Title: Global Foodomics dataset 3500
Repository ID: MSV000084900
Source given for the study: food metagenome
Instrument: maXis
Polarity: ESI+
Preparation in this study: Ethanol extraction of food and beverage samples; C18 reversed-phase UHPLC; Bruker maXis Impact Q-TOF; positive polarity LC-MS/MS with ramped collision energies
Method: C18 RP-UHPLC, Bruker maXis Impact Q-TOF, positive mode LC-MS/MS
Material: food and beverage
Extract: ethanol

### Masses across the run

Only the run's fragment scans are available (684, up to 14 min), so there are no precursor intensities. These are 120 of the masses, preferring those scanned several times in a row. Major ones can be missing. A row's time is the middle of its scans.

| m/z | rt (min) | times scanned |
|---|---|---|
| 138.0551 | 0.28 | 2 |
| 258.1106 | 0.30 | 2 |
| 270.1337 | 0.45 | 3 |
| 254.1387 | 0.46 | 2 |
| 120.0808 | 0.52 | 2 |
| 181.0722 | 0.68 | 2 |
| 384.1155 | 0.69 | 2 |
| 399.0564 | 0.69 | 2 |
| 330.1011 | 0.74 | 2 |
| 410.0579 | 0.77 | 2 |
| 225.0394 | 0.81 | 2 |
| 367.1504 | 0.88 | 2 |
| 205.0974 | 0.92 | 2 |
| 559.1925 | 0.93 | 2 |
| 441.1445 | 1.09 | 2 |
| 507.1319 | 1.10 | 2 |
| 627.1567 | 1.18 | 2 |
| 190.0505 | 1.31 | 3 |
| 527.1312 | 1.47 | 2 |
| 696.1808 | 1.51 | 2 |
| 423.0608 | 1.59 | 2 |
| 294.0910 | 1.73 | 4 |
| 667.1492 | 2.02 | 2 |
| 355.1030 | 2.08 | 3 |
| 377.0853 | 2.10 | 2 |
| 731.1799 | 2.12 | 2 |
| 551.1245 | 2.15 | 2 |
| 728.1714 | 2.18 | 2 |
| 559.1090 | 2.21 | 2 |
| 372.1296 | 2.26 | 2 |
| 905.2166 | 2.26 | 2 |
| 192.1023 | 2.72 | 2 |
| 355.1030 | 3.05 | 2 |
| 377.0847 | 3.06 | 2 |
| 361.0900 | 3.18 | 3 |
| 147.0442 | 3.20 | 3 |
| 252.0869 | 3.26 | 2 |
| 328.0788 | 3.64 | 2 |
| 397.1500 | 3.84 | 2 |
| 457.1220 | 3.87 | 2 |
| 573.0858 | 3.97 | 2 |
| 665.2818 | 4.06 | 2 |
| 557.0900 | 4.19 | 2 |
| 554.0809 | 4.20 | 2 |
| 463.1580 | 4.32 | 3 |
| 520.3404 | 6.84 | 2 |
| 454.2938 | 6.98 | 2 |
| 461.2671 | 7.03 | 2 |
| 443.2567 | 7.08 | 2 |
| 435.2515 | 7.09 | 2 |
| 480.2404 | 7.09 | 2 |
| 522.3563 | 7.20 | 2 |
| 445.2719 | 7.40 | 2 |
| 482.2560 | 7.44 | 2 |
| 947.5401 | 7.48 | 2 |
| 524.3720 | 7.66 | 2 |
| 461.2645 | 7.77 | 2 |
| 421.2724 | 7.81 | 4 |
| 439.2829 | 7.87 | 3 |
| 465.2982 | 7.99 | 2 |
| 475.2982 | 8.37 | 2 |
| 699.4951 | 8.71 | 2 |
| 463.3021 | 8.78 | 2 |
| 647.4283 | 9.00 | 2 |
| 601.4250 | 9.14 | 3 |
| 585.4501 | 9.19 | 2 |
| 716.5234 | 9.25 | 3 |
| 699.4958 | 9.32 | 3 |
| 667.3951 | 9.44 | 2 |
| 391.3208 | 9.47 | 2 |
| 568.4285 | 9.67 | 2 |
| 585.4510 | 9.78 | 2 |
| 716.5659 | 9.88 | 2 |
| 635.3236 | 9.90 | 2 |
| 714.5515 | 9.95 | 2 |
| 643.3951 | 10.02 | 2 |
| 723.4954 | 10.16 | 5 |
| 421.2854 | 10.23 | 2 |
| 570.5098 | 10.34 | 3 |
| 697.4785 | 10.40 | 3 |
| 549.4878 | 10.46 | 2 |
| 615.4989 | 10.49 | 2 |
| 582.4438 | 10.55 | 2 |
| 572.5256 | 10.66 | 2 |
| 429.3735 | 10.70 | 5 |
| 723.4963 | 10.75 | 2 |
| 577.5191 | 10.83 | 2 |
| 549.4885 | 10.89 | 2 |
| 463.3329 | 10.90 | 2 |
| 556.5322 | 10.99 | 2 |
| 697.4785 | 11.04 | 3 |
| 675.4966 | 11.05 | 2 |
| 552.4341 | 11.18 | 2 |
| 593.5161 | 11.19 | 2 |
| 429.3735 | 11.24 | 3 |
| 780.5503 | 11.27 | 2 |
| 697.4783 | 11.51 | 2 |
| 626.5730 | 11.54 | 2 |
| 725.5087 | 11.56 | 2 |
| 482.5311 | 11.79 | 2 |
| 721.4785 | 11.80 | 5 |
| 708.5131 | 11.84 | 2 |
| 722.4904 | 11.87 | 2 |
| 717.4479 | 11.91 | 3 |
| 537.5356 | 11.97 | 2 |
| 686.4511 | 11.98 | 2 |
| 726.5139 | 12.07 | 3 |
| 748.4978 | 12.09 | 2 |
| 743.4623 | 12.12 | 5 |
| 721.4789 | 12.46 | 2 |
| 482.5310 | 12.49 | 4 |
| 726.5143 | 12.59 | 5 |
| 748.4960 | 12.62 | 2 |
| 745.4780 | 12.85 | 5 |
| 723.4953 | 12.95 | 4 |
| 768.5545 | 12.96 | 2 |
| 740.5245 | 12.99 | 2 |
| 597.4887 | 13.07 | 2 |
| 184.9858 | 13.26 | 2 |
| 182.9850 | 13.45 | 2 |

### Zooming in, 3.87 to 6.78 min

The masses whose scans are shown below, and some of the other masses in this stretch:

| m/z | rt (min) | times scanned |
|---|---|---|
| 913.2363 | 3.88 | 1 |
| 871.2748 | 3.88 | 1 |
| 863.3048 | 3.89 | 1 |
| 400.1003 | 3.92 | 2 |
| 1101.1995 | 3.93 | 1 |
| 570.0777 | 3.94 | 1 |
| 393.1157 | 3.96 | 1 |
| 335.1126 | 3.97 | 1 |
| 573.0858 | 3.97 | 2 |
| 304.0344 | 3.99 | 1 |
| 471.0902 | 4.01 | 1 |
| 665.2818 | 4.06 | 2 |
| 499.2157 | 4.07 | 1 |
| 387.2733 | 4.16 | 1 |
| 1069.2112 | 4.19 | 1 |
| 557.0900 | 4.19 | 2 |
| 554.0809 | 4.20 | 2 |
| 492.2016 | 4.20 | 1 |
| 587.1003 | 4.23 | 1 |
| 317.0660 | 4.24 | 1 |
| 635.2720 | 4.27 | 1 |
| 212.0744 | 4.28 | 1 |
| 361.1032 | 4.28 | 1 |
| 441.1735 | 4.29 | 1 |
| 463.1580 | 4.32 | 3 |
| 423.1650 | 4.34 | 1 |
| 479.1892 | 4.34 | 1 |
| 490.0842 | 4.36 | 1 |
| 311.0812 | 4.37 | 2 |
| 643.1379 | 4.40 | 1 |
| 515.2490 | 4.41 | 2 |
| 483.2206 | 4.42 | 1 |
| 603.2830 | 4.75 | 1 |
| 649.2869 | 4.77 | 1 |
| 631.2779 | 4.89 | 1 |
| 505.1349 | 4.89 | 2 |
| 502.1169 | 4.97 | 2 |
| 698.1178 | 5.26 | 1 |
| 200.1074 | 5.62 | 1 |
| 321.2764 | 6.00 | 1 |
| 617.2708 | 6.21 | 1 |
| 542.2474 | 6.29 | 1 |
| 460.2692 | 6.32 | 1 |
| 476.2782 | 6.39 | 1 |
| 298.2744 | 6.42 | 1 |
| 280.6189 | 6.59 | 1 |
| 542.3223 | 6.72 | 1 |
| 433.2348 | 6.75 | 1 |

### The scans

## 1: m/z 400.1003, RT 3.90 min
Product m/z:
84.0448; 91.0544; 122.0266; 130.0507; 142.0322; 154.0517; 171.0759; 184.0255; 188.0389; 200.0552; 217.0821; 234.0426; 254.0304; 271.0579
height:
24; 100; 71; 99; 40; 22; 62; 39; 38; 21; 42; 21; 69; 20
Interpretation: Ion C16H22N3O5S2+, likely [M+H]+ of C16H21N3O5S2; structure open. (p = 0.91). Class: Carboxylic acids and derivatives.
Peak formulas, by exact mass:
84.0448: C4H6NO+
91.0544: C7H7+
122.0266: C3H8NO2S+
130.0507: C5H8NO3+
142.0322: C6H8NOS+
171.0759: C7H11N2O3+
184.0255: C8H10NS2+
200.0552: C8H10NO5+
217.0821: C8H13N2O5+
234.0426: C8H12NO5S+
254.0304: C11H12NO2S2+
271.0579: C11H15N2O2S2+

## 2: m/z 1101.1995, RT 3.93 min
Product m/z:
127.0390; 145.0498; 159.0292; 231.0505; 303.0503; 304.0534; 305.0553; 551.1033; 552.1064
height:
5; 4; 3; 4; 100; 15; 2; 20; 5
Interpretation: The ion is C48H45O30+. (p = 1.00).
Peak formulas, by exact mass:
127.0390: C6H7O3+
303.0503: C15H11O7+

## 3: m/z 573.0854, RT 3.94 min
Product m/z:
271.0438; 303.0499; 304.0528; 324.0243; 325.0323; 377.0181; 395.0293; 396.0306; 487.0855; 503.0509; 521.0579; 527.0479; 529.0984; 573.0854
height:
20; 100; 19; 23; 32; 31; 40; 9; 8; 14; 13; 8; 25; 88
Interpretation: Likely Quercetin 3-O-malonylglucoside, O=C(O)CC(=O)OCC1OC(Oc2c(-c3ccc(O)c(O)c3)oc3cc(O)cc(O)c3c2=O)C(O)C(O)C1O or a close isomer (C24H22O15, [M+Na]+). (p = 0.87). Class: Flavonoids.
Peak formulas, by exact mass:
271.0438: C9H12NaO8+
303.0499: C15H11O7+
324.0243: C15H9NaO7+•
325.0323: C15H10NaO7+
487.0855: C21H20NaO12+
521.0579: C22H17O15+
573.0854: C24H22NaO15+ (precursor)

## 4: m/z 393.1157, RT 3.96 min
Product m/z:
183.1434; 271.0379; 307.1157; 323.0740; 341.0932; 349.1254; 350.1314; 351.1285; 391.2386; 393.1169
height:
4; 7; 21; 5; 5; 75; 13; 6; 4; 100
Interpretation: Ion C17H22NaO9+, likely [M+Na]+ of C17H22O9; structure open. (p = 0.98). Class: Organooxygen compounds.
Peak formulas, by exact mass:
307.1157: C14H20NaO6+
323.0740: C13H16NaO8+
349.1254: C16H22NaO7+
393.1169: C17H22NaO9+ (precursor)
Candidates for C17H22O9 [M+Na]+, with the chance of each:
O=C(O)CC(=O)OCC1OC(OCCc2ccccc2)C(O)C(O)C1O (in silico): 0.16
something else: 0.84

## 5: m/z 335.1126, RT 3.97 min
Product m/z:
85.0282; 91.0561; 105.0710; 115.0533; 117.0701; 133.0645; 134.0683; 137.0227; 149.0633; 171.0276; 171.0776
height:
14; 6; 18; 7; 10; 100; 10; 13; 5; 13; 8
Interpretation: Low-mass fragments fit 117.0701 C9H9+, 85.0282 C4H5O2+.

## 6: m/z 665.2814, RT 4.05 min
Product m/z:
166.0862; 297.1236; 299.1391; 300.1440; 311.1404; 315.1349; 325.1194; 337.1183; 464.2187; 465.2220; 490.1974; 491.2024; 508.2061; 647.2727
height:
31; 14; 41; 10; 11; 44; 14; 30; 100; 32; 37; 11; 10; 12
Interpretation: The ion is C34H41N4O10+. (p = 0.95). Class: Tetrapyrroles and derivatives.
Peak formulas, by exact mass:
166.0862: C9H12NO2+
297.1236: C17H17N2O3+
299.1391: C17H19N2O3+
311.1404: C18H19N2O3+
315.1349: C17H19N2O4+
325.1194: C18H17N2O4+
337.1183: C19H17N2O4+
464.2187: C26H30N3O5+
490.1974: C27H28N3O6+
647.2727: C34H39N4O9+

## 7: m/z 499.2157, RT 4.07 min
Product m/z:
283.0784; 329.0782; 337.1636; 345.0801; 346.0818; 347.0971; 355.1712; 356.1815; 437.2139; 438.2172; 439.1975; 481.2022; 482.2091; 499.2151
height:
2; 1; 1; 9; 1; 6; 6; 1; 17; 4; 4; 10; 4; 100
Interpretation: Ion C22H36NaO11+, likely [M+Na]+ of C22H36O11; structure open. (p = 0.94). Class: Saccharolipids.
Peak formulas, by exact mass:
283.0784: C11H16NaO7+
337.1636: C16H26NaO6+
345.0801: C12H18NaO10+
347.0971: C14H19O10+
437.2139: C21H34NaO8+
439.1975: C22H31O9+
499.2151: C22H36NaO11+ (precursor)
Candidates for C22H36O11 [M+Na]+, with the chance of each:
CC(O)(CC(=O)O)CC(=O)OCC1OC(OC2CC3C(O)CC2(C)C3(C)C)C(O)C(O)C1O: 0.20
something else: 0.80

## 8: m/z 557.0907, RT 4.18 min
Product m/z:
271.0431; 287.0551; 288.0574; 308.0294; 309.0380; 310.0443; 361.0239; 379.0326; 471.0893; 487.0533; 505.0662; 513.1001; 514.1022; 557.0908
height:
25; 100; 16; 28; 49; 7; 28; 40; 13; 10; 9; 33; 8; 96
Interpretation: Tentatively UNII-Y21Y84KXUM, O=C(O)CC(=O)OCC1OC(Oc2c(-c3ccc(O)cc3)oc3cc(O)cc(O)c3c2=O)C(O)C(O)C1O or a related isomer (C24H22O14, [M+Na]+). (p = 0.51). Class: Flavonoids.
Peak formulas, by exact mass:
271.0431: C9H12NaO8+
287.0551: C15H11O6+
308.0294: C15H9NaO6+•
309.0380: C15H10NaO6+
471.0893: C21H20NaO11+
487.0533: C22H15O13+
513.1001: C23H22NaO12+
557.0908: C24H22NaO14+ (precursor)
Candidates for C24H22O14 [M+Na]+, with the chance of each:
UNII-Y21Y84KXUM, O=C(O)CC(=O)OCC1OC(Oc2c(-c3ccc(O)cc3)oc3cc(O)cc(O)c3c2=O)C(O)C(O)C1O: 0.15
Luteolin 7-O-(6''-malonylglucoside), O=C(O)CC(=O)OCC1OC(Oc2cc(O)c3c(=O)cc(-c4ccc(O)c(O)c4)oc3c2)C(O)C(O)C1O: 0.05
O=C(O)CC(=O)OC1C(CO)OC(Oc2c(-c3ccc(O)cc3)oc3cc(O)cc(O)c3c2=O)C(O)C1O: 0.04
O=C(O)CC(=O)OCC1OC(Oc2cc3c(O)cc(=O)cc-3oc2-c2ccc(O)c(O)c2)C(O)C(O)C1O: 0.03
something else: 0.73

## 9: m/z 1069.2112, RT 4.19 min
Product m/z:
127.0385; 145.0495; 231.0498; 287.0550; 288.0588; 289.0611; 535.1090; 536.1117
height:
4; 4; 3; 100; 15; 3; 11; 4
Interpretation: Appears at about the same time as scan 8, and the two masses fit one molecule, C24H22O14, as [M+Na]+ there and [2M+H]+ here. That would make the ion C48H45O28+.
Peak formulas, by exact mass:
145.0495: C6H9O4+
287.0550: C15H11O6+

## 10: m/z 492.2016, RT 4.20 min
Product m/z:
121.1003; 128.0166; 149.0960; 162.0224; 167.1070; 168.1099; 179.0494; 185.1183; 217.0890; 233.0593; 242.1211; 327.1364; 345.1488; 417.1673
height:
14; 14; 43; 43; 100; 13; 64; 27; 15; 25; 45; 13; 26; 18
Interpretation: Ion C20H34N3O9S+, likely [M+H]+ of C20H33N3O9S; structure open. (p = 0.92). Class: Carboxylic acids and derivatives.
Peak formulas, by exact mass:
128.0166: C5H6NOS+
149.0960: C10H13O+
162.0224: C5H8NO3S+
167.1070: C10H15O2+
185.1183: C10H17O3+
242.1211: C12H20NO2S+
345.1488: C15H25N2O5S+

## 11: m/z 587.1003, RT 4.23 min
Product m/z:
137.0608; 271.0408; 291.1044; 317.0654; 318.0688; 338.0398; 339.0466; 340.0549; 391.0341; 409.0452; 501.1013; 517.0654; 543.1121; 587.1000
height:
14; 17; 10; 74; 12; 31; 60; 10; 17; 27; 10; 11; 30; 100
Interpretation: Ion C25H24NaO15+, likely [M+Na]+ of C25H24O15; structure open. (p = 0.96). Class: Flavonoids.
Peak formulas, by exact mass:
137.0608: C8H9O2+
317.0654: C16H13O7+
338.0398: C16H11NaO7+•
339.0466: C16H12NaO7+
340.0549: C16H13NaO7+•
501.1013: C22H22NaO12+
543.1121: C24H24NaO13+
587.1000: C25H24NaO15+ (precursor)
Candidates for C25H24O15 [M+Na]+, with the chance of each:
Isorhamnetin 3-(6''-malonylglucoside), COc1cc(-c2oc3cc(O)cc(O)c3c(=O)c2OC2OC(COC(=O)CC(=O)O)C(O)C(O)C2O)ccc1O: 0.24
COc1cc(O)c2c(=O)c(OC3OC(COC(=O)CC(=O)O)C(O)C(O)C3O)c(-c3ccc(O)c(O)c3)oc2c1 (in silico): 0.12
something else: 0.64

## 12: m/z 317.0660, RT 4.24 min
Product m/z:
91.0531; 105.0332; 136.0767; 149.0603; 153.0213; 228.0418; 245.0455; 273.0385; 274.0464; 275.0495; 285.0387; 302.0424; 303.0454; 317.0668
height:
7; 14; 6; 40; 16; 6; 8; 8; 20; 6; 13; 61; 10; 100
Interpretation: The ion is C16H13O7+. (p = 1.00).
Peak formulas, by exact mass:
105.0332: C7H5O+
149.0603: C9H9O2+
245.0455: C13H9O5+
274.0464: C14H10O6+•
285.0387: C15H9O6+
302.0424: C15H10O7+•
317.0668: C16H13O7+ (precursor)

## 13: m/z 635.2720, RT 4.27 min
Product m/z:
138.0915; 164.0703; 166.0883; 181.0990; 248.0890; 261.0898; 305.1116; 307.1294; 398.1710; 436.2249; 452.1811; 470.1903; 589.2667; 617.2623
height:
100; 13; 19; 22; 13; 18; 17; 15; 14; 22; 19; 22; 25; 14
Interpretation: Ion C33H39N4O9+, likely [M+H]+ of C33H38N4O9; structure open. (p = 0.89). Class: Tetrapyrroles and derivatives.
Peak formulas, by exact mass:
138.0915: C8H12NO+
164.0703: C9H10NO2+
261.0898: C16H11N3O+•
305.1116: C12H19NO8+•
307.1294: C15H19N2O5+
398.1710: C21H24N3O5+
452.1811: C24H26N3O6+
589.2667: C32H37N4O7+
617.2623: C33H37N4O8+

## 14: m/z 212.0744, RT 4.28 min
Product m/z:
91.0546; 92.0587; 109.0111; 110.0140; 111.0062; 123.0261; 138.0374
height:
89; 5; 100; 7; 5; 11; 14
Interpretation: Ion C10H14NO2S+, likely [M+H]+ of C10H13NO2S; structure open. (p = 0.90).
Peak formulas, by exact mass:
91.0546: C7H7+
109.0111: C6H5S+
123.0261: C7H7S+
138.0374: C7H8NS+

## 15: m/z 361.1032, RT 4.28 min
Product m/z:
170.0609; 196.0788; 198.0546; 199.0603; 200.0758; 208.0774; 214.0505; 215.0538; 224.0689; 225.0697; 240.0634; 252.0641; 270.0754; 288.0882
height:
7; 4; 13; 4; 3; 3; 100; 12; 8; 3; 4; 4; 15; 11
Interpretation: Ion formula probably C17H17N2O7+. (p = 0.81).
Peak formulas, by exact mass:
170.0609: C11H8NO+
198.0546: C12H8NO2+
214.0505: C12H8NO3+
270.0754: C15H12NO4+
288.0882: C15H14NO5+

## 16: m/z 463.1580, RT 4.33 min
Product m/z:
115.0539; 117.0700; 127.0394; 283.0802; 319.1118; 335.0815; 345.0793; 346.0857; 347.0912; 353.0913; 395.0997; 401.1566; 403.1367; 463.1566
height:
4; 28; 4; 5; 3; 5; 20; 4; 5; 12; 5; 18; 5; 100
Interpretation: Ion C21H28NaO10+, likely [M+Na]+ of C21H28O10; structure open. (p = 0.94).
Peak formulas, by exact mass:
115.0539: C9H7+
117.0700: C9H9+
127.0394: C6H7O3+
283.0802: C11H16NaO7+
345.0793: C12H18NaO10+
401.1566: C20H26NaO7+
403.1367: C19H24NaO8+
463.1566: C21H28NaO10+ (precursor)
Candidates for C21H28O10 [M+Na]+, with the chance of each:
Longumoside B, CC(CC(=O)O)(CC(=O)O)OCC1OC(OCC=Cc2ccccc2)C(O)C(O)C1O: 0.19
CC(O)(CC(=O)O)CC(=O)OCC1OC(OCC=Cc2ccccc2)C(O)C(O)C1O (in silico): 0.14
something else: 0.67

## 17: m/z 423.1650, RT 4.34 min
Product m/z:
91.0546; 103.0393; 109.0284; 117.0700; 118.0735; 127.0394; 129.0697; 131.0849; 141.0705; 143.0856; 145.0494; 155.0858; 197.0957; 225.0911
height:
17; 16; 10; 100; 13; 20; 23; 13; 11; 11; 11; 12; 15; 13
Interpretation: Ion C21H27O9+, likely [M+H]+ of C21H26O9; structure open. (p = 0.76).
Peak formulas, by exact mass:
91.0546: C7H7+
103.0393: C4H7O3+
109.0284: C6H5O2+
117.0700: C9H9+
127.0394: C6H7O3+
129.0697: C10H9+
131.0849: C10H11+
141.0705: C11H9+
143.0856: C11H11+
145.0494: C6H9O4+
155.0858: C12H11+
197.0957: C14H13O+
225.0911: C15H13O2+

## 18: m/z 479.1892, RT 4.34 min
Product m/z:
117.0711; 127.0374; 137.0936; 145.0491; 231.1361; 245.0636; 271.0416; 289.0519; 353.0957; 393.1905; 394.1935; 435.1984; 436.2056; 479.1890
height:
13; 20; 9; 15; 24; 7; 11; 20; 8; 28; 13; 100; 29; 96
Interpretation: Ion C22H32NaO10+, likely [M+Na]+ of C22H32O10; structure open. (p = 0.95).
Peak formulas, by exact mass:
127.0374: C4H8NaO3+
137.0936: C7H14NaO+
145.0491: C6H9O4+
231.1361: C13H20NaO2+
245.0636: C8H14NaO7+
435.1984: C21H32NaO8+
479.1890: C22H32NaO10+ (precursor)
Candidates for C22H32O10 [M+Na]+, with the chance of each:
CC1=CC(=O)CC(C)(C)C1C=CC(C)OC1OC(COC(=O)CC(=O)O)C(O)C(O)C1O (in silico): 0.21
something else: 0.79

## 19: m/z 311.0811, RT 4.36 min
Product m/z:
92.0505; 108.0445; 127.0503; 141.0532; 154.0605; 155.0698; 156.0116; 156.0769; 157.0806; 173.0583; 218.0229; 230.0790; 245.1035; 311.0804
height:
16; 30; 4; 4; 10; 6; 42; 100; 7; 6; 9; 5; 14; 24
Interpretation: Likely Sulfadimethoxine, COc1cc(NS(=O)(=O)c2ccc(N)cc2)nc(OC)n1 (C12H14N4O4S, [M+H]+). (p = 0.79).
Peak formulas, by exact mass:
92.0505: C6H6N+
108.0445: C6H6NO+
154.0605: C6H8N3O2+
155.0698: C8H11O3+
156.0116: C6H6NO2S+
156.0769: C6H10N3O2+
218.0229: C6H8N3O4S+
245.1035: C12H13N4O2+
311.0804: C12H15N4O4S+ (precursor)
Candidates for C12H14N4O4S [M+H]+, with the chance of each:
Sulfadimethoxine, COc1cc(NS(=O)(=O)c2ccc(N)cc2)nc(OC)n1: 0.79
sulphamoprine, COc1cc(OC)nc(NS(=O)(=O)c2ccc(N)cc2)n1: 0.09
Sulfadoxine, COc1ncnc(NS(=O)(=O)c2ccc(N)cc2)c1OC: 0.05
something else: 0.07

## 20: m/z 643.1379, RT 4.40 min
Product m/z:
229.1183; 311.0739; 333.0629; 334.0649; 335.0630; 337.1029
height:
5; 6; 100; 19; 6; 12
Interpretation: Comes out with scan 19, and together they fit one molecule, C12H14N4O4S, as [M+H]+ there and [2M+Na]+ here. So this ion is probably C24H28N8NaO8S2+.

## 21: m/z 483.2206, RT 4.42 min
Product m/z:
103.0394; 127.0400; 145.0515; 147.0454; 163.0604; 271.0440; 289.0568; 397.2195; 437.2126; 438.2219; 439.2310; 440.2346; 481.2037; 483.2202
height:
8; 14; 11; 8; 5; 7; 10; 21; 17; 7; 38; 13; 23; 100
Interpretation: Ion formula probably C22H36NaO10+. This scan alone may not settle the call. (p = 0.69).
Peak formulas, by exact mass:
103.0394: C4H7O3+
127.0400: C6H7O3+
163.0604: C6H11O5+
289.0568: C11H13O9+
397.2195: C19H34NaO7+
438.2219: C21H35NaO8+•
439.2310: C21H36NaO8+
483.2202: C22H36NaO10+ (precursor)

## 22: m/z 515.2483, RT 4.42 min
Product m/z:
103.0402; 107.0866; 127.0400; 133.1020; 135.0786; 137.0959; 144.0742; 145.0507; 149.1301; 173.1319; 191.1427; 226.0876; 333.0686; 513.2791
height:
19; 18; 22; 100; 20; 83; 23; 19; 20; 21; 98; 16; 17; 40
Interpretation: Ion C25H39O11+, likely [M+H]+ of C25H38O11; structure open. This scan alone may not settle the call. (p = 0.83).
Peak formulas, by exact mass:
107.0866: C8H11+
127.0400: C6H7O3+
133.1020: C10H13+
137.0959: C9H13O+
145.0507: C6H9O4+
173.1319: C13H17+
191.1427: C13H19O+
Candidates for C25H38O11 [M+H]+, with the chance of each:
CC1=CC(=O)CC(C)(C)C1C=CC(C)OC1OC(CO)C(O)C(OC(=O)CC(C)(O)CC(=O)O)C1O (in silico): 0.07
CC1=CC(=O)CC(C)(C)C1C=CC(C)OC1OC(COC(=O)CC(C)(O)CC(=O)O)C(O)C(O)C1O (in silico): 0.06
something else: 0.87

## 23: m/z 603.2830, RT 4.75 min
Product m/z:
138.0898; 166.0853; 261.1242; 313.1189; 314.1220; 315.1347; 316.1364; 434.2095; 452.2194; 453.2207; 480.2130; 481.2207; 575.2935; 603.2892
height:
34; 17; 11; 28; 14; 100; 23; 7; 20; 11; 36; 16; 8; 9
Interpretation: Ion formula probably C33H39N4O7+. (p = 0.54).
Peak formulas, by exact mass:
138.0898: C6H10N4+•
166.0853: C7H10N4O+•
261.1242: C14H17N2O3+
313.1189: C17H17N2O4+
314.1220: C12H18N4O6+•
315.1347: C17H19N2O4+
452.2194: C25H30N3O5+
453.2207: C32H27N3+•
480.2130: C26H30N3O6+
481.2207: C26H31N3O6+•
603.2892: C33H39N4O7+ (precursor)

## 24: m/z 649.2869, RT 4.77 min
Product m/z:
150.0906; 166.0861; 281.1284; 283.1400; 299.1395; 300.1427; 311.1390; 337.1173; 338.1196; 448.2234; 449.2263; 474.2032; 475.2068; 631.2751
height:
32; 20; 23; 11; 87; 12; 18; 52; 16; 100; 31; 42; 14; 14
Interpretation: Ion formula probably C34H41N4O9+. (p = 0.52).
Peak formulas, by exact mass:
150.0906: C9H12NO+
166.0861: C9H12NO2+
281.1284: C17H17N2O2+
299.1395: C17H19N2O3+
311.1390: C18H19N2O3+
337.1173: C16H19NO7+•
448.2234: C26H30N3O4+
474.2032: C27H28N3O5+
631.2751: C34H39N4O8+

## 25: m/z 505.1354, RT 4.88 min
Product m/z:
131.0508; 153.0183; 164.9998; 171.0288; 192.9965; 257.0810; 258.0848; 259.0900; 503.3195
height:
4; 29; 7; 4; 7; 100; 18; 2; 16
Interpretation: The ion is C24H25O12+. This scan alone may not settle the call. (p = 0.93).
Peak formulas, by exact mass:
153.0183: C7H5O4+
171.0288: C7H7O5+
257.0810: C15H13O4+

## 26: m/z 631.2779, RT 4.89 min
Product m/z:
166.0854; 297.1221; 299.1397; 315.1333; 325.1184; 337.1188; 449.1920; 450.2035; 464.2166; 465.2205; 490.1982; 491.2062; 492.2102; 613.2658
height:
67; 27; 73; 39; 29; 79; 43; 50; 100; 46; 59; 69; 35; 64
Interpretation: Tentatively Brassica napus non-fluorescent chlorophyll catabolite 3, C=CC1=C(C)C(Cc2[nH]c(C3c4[nH]c(Cc5[nH]c(C=O)c(C)c5CCO)c(C)c4C(=O)C3C(=O)O)c(CCC(=O)O)c2C)NC1=O or a related isomer (C34H38N4O8, [M+H]+). (p = 0.50). Class: Tetrapyrroles and derivatives.
Peak formulas, by exact mass:
166.0854: C7H10N4O+•
297.1221: C14H19NO6+•
299.1397: C17H19N2O3+
315.1333: C17H19N2O4+
325.1184: C18H17N2O4+
337.1188: C19H17N2O4+
449.1920: C22H29N2O8+
450.2035: C25H28N3O5+
464.2166: C23H32N2O8+•
490.1982: C27H28N3O6+
491.2062: C29H31O7+
613.2658: C34H37N4O7+
Candidates for C34H38N4O8 [M+H]+, with the chance of each:
Brassica napus non-fluorescent chlorophyll catabolite 3, C=CC1=C(C)C(Cc2[nH]c(C3c4[nH]c(Cc5[nH]c(C=O)c(C)c5CCO)c(C)c4C(=O)C3C(=O)O)c(CCC(=O)O)c2C)NC1=O: 0.42
something else: 0.58

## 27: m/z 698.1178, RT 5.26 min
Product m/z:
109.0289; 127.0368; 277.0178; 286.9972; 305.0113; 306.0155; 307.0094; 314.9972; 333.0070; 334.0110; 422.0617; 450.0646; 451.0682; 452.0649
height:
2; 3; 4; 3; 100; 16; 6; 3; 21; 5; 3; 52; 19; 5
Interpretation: Candidate ion formulas, none certain: C26H29NNaO20+ 0.25.

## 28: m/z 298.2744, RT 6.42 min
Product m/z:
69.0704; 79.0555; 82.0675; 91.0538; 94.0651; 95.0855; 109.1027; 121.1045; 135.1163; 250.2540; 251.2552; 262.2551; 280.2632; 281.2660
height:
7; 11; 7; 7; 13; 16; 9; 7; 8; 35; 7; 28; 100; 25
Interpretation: A weak lead: SPB 18:2;O2, C18H35NO2, [M+H]+. (p = 0.59).
Peak formulas, by exact mass:
69.0704: C5H9+
91.0538: C7H7+
94.0651: C6H8N+
95.0855: C7H11+
135.1163: C10H15+
250.2540: C17H32N+
280.2632: C18H34NO+

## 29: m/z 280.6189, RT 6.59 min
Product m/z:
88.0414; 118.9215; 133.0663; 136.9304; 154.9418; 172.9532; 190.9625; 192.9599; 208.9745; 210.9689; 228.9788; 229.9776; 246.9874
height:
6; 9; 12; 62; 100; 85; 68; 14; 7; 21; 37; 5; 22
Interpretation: Reads as inorganic or metal-containing ion. (p = 0.80)

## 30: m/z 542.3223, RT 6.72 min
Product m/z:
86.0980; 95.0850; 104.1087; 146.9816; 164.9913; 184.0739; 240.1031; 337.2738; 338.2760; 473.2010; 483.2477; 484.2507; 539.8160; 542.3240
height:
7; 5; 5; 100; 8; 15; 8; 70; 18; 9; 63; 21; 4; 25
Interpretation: Ion C26H50NNaO7P+, likely [M+Na]+ of C26H50NO7P; structure open. (p = 0.99). Class: Glycerophospholipids.
Peak formulas, by exact mass:
95.0850: C7H11+
146.9816: C2H5NaO4P+
240.1031: C15H14NO2+
337.2738: C21H37O3+
483.2477: C23H41NaO7P+
542.3240: C26H50NNaO7P+ (precursor)

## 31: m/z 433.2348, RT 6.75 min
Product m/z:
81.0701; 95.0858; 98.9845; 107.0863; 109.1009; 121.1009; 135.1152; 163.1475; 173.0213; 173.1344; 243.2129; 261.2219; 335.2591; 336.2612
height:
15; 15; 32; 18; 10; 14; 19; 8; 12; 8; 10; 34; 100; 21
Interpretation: Ion C21H38O7P+, likely [M+H]+ of C21H37O7P; structure open. (p = 0.88). Class: Glycerophospholipids.
Peak formulas, by exact mass:
81.0701: C6H9+
95.0858: C7H11+
98.9845: H4O4P+
107.0863: C8H11+
109.1009: C8H13+
121.1009: C9H13+
163.1475: C12H19+
173.0213: C3H10O6P+
261.2219: C18H29O+
335.2591: C21H35O3+

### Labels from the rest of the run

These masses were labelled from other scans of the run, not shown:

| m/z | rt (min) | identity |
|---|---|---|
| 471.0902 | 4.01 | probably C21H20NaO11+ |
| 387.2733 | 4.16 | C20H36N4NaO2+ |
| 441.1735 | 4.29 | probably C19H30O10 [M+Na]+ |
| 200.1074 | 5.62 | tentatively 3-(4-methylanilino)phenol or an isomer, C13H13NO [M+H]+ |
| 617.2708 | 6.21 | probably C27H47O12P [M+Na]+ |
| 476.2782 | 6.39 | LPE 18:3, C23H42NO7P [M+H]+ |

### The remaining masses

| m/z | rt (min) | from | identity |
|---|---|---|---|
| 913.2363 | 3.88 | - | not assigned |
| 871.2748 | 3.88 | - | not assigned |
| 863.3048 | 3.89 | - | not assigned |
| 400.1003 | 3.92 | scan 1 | probably C16H21N3O5S2 [M+H]+ |
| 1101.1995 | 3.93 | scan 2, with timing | probably [2M+H]+ of the molecule that gives 573.0858 (likely Quercetin 3-O-malonylglucoside or an isomer) |
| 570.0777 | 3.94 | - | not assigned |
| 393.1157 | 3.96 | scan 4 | probably C17H22O9 [M+Na]+ |
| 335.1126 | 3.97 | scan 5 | not assigned |
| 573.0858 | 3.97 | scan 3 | likely Quercetin 3-O-malonylglucoside or an isomer, C24H22O15 [M+Na]+ |
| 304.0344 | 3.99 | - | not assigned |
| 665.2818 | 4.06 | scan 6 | C34H41N4O10+ |
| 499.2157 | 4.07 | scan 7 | probably C22H36O11 [M+Na]+ |
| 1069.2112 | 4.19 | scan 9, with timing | probably [2M+H]+ of the molecule that gives 557.0900 (tentatively UNII-Y21Y84KXUM or an isomer) |
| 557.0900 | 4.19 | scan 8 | tentatively UNII-Y21Y84KXUM or an isomer, C24H22O14 [M+Na]+ |
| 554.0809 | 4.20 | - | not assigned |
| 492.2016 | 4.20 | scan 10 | probably C20H33N3O9S [M+H]+ |
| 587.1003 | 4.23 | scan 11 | probably C25H24O15 [M+Na]+ |
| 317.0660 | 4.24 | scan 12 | C16H13O7+ |
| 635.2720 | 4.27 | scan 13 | probably C33H38N4O9 [M+H]+ |
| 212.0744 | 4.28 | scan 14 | probably C10H13NO2S [M+H]+ |
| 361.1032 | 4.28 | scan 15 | tentatively C17H17N2O7+ |
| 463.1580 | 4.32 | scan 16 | probably C21H28O10 [M+Na]+ |
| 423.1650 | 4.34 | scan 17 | probably C21H26O9 [M+H]+ |
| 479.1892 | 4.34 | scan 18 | probably C22H32O10 [M+Na]+ |
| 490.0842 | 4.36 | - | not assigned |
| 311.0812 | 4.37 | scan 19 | likely Sulfadimethoxine, C12H14N4O4S [M+H]+, often an added standard |
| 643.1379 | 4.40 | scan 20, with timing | probably [2M+Na]+ of the molecule that gives 311.0812 (likely Sulfadimethoxine), often an added standard |
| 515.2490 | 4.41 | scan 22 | probably C25H38O11 [M+H]+ |
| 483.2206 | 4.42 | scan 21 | tentatively C22H36NaO10+ |
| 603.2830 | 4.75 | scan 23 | tentatively C33H39N4O7+ |
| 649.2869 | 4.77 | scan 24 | tentatively C34H41N4O9+ |
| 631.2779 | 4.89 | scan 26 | tentatively Brassica napus non-fluorescent chlorophyll catabolite 3 or an isomer, C34H38N4O8 [M+H]+ |
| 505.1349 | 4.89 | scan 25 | probably C24H25O12+ |
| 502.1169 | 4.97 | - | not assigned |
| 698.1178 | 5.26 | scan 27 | not assigned |
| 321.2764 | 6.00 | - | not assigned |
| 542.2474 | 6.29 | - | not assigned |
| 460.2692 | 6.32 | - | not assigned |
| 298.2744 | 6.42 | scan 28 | tentatively SPB 18:2;O2, C18H35NO2 [M+H]+ |
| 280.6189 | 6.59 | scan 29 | probably an inorganic or metal-containing ion |
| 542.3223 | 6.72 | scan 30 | probably C26H50NO7P [M+Na]+ |
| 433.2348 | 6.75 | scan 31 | probably C21H37O7P [M+H]+ |

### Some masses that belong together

- At 3.97 min, 2 masses probably come from one molecule, likely Quercetin 3-O-malonylglucoside or an isomer (C24H22O15): 573.0858 [M+Na]+ and 1101.1995 [2M+H]+.
- At 4.19 min, 2 masses probably come from one molecule, tentatively UNII-Y21Y84KXUM or an isomer (C24H22O14): 557.0900 [M+Na]+ and 1069.2112 [2M+H]+.
- At 4.37 min, 2 masses probably come from one molecule, likely Sulfadimethoxine (C12H14N4O4S), often an added standard: 311.0812 [M+H]+ and 643.1379 [2M+Na]+.